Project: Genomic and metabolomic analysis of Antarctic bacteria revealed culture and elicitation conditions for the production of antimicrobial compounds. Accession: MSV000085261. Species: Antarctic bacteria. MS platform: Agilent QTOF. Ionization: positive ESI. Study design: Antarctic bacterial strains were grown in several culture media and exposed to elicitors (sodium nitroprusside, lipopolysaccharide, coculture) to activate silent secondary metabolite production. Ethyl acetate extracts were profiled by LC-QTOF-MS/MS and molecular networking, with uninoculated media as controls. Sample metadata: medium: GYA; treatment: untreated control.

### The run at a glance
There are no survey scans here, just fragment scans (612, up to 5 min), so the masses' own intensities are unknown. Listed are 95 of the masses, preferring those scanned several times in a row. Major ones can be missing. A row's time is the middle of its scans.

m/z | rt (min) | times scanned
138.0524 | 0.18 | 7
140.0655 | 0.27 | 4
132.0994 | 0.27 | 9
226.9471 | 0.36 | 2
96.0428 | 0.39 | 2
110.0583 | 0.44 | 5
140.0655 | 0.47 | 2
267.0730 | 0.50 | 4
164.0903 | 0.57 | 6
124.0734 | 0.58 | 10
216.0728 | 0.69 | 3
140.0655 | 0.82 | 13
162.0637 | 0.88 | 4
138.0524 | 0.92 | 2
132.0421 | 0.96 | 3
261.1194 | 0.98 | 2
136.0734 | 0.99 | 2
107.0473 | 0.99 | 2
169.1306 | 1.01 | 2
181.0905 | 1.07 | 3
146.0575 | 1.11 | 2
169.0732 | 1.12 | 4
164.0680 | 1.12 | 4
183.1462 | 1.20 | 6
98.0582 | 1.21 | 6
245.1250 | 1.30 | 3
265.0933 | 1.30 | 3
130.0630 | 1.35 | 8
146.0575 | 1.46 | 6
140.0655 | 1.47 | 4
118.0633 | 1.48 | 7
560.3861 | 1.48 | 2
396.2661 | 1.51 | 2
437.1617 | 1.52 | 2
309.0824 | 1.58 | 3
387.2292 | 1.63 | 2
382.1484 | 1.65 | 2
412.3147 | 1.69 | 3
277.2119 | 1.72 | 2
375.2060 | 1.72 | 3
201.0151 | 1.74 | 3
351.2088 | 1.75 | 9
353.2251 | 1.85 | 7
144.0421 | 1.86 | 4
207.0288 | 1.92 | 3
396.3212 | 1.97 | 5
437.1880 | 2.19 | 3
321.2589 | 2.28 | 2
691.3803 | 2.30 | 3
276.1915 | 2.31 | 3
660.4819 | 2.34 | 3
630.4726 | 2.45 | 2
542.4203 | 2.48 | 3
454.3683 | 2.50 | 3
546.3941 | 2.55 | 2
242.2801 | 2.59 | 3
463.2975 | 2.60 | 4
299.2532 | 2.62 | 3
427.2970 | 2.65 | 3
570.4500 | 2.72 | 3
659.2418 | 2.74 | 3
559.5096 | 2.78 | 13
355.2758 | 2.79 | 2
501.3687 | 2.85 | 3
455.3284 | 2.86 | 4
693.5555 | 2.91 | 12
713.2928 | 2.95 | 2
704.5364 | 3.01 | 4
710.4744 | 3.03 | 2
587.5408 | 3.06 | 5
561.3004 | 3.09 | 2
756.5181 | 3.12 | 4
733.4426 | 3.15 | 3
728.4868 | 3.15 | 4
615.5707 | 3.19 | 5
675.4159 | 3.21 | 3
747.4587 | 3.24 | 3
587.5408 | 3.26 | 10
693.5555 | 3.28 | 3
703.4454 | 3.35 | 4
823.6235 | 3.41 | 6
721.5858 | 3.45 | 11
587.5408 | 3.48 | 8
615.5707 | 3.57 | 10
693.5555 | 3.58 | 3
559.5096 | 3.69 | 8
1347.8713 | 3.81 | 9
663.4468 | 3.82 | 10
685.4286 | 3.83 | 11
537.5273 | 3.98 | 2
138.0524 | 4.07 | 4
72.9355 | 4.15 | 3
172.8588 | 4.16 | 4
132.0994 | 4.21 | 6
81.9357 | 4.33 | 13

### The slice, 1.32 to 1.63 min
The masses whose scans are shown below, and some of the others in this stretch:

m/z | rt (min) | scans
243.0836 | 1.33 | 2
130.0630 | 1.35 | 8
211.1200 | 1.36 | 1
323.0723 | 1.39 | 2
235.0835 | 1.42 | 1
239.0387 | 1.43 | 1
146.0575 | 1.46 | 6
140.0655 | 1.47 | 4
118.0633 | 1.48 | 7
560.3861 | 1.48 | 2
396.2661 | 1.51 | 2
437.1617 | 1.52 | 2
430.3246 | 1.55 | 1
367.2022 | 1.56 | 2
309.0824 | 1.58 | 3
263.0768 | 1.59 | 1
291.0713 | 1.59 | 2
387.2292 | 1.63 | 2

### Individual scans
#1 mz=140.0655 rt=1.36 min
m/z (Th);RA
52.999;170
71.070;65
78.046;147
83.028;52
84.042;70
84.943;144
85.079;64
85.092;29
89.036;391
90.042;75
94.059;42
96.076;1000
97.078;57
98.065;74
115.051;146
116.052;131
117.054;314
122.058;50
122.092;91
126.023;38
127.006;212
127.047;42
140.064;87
Neutral losses: CO2 to 96.076.

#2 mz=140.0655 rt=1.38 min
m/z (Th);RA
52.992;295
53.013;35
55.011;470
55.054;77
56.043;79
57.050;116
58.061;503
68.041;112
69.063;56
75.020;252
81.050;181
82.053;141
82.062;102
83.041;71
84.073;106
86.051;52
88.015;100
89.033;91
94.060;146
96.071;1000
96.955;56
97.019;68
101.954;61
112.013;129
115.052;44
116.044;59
Neutral losses: CH2O2 to 94.060.

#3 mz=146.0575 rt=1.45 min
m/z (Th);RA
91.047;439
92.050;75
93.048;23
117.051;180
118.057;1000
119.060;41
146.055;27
Best ion formula, uncertain: C7H9NNaO+. A better scan would help confirm this. Some main peaks are unassigned, so the spectrum may be mixed.

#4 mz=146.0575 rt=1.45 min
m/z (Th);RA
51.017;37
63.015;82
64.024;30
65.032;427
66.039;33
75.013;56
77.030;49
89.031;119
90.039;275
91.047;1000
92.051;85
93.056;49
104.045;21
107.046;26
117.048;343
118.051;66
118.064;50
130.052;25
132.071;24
Best ion formula, uncertain: C7H9NNaO+. A better scan would help confirm this. Some main peaks are unassigned, so the spectrum may be mixed.

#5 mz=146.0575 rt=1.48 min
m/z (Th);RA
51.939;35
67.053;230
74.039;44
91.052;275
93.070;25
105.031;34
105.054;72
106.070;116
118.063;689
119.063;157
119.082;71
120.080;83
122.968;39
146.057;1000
Ion C7H9NNaO+, likely [M+Na]+ of C7H9NO; structure open. A better scan would help confirm this. Confidence 0.74.
Peak formulas, by exact mass: m/z 67.053 C5H7+ | m/z 105.031 C5H6NaO+ | m/z 118.063 C6H9NNa+ | m/z 146.057 C7H9NNaO+ (precursor)

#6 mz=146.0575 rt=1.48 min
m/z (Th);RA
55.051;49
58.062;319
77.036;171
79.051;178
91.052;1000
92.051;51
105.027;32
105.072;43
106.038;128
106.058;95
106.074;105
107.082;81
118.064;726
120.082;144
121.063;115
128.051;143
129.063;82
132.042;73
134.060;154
Best ion formula, uncertain: C7H9NNaO+. A better scan would help confirm this.

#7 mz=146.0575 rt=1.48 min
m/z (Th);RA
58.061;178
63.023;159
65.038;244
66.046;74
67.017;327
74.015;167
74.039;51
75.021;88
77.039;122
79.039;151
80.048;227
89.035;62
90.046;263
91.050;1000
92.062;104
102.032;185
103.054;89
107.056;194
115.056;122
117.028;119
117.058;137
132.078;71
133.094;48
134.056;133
Best ion formula, uncertain: C7H9NNaO+. A better scan would help confirm this. Confidence 0.81.
Peak formulas, by exact mass: m/z 63.023 C5H3+ | m/z 65.038 C5H5+ | m/z 77.039 C6H5+

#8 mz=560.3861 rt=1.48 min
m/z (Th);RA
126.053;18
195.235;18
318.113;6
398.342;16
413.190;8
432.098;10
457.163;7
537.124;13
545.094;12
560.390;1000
Best ion formula, uncertain: C33H54NO6+. A better scan would help confirm this.

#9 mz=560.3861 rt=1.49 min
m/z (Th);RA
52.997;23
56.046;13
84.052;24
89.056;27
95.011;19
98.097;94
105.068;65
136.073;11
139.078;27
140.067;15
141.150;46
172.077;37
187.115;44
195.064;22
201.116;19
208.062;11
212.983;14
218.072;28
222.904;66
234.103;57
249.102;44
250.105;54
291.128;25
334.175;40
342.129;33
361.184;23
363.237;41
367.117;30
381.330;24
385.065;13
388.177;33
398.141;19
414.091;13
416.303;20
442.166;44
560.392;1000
Best ion formula, uncertain: C33H54NO6+. A better scan would help confirm this.

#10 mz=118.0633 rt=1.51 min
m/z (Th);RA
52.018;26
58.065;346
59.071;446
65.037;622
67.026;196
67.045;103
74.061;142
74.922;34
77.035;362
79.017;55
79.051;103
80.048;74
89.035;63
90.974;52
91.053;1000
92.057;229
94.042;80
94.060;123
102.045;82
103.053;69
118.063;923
Neutral losses: HCN to 91.053. Small ions: 74.061 C3H8NO+.

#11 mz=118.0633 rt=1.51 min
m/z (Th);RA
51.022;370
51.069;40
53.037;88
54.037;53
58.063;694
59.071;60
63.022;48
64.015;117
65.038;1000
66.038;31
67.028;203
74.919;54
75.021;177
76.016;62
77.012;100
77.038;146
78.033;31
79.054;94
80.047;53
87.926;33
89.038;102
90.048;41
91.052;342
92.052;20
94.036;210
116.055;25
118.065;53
Neutral losses: HCN to 91.052.

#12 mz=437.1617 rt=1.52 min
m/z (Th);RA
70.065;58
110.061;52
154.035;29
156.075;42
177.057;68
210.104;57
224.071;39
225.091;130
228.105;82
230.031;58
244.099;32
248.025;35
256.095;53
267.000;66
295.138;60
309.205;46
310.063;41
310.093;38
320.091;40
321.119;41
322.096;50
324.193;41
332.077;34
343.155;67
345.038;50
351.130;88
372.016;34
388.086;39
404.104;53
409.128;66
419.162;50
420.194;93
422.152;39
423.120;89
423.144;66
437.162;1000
Neutral losses: C2H4 to 409.128. Small ions: 110.061 C6H8NO+, 70.065 C4H8N+. Often a marker: 70.065 (proline immonium); isomers are possible.

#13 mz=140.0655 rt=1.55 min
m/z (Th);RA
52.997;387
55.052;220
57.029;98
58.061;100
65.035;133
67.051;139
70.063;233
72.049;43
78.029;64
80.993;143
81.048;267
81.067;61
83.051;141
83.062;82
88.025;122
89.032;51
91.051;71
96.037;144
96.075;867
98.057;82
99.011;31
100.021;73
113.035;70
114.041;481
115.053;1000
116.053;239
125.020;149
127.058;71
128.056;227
Neutral losses: CO2 to 96.075, C3H9N to 80.993, C2H5NO2 to 65.035.

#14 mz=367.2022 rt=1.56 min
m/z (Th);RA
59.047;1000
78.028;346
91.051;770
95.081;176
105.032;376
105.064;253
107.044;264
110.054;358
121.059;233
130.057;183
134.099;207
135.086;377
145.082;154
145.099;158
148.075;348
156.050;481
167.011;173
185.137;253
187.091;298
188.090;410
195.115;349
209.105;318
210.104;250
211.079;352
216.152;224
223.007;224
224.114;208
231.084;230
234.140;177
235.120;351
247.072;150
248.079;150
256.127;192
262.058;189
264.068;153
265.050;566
Small ions: 105.064 C3H9N2O2+, 59.047 C3H7O+.

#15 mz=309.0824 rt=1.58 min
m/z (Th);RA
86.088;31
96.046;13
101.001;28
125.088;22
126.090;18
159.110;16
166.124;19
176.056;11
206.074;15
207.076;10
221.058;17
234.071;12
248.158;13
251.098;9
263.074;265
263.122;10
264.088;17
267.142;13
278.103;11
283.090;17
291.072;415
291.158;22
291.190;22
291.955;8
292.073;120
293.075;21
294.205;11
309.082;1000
Tentative formulas, best first: C15H12F3N2O2+ 0.31. Neutral losses: H2O to 291.072.

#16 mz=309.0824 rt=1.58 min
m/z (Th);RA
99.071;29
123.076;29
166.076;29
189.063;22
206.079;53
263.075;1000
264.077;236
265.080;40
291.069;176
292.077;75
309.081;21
Best ion formula, uncertain: C17H13N2O4+. A better scan would help confirm this.

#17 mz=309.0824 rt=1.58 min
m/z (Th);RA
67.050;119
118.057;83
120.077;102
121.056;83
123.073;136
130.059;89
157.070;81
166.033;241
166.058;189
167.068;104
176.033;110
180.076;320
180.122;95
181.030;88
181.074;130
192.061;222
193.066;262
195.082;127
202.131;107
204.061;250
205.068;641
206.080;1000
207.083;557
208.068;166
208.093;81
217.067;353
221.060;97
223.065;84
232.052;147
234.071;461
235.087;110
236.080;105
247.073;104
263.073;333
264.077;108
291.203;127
Best ion formula, uncertain: C17H13N2O4+. A better scan would help confirm this. Some main peaks are unassigned, so the spectrum may be mixed.

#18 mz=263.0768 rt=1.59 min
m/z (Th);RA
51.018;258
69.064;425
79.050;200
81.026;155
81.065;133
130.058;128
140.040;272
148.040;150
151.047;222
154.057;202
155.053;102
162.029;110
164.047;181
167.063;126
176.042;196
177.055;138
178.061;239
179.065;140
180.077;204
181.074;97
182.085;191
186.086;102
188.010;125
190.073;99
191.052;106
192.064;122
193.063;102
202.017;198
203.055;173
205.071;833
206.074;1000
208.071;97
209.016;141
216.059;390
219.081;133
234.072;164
Best ion formula, uncertain: C14H12N2NaO2+. This ion alone may not settle the call. Some main peaks are unassigned, so the spectrum may be mixed.

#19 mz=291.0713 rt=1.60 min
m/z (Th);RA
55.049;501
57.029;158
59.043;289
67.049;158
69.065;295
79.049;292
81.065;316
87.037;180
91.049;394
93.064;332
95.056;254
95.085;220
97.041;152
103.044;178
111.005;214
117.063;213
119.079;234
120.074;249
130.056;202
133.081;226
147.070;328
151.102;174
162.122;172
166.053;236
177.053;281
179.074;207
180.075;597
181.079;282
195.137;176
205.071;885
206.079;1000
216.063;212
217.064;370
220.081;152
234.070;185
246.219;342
Best ion formula, uncertain: C15H12N2NaO3+. This ion alone may not settle the call. Some main peaks are unassigned, so the spectrum may be mixed.

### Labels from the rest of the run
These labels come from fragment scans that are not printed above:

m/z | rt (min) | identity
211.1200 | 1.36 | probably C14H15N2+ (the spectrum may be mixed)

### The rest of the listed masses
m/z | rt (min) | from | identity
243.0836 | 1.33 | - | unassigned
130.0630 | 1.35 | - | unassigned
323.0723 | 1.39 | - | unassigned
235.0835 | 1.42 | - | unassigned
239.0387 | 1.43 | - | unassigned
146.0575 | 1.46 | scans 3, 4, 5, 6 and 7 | probably C7H9NO [M+Na]+
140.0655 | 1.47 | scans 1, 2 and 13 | unassigned
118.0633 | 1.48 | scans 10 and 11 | unassigned
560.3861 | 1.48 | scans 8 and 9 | tentatively C33H54NO6+
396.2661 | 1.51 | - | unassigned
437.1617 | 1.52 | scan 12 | unassigned
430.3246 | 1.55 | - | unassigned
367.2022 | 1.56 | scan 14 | unassigned
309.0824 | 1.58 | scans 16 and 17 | tentatively C17H13N2O4+
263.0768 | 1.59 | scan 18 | tentatively C14H12N2NaO2+ (the spectrum may be mixed)
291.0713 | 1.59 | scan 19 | tentatively C15H12N2NaO3+ (the spectrum may be mixed)
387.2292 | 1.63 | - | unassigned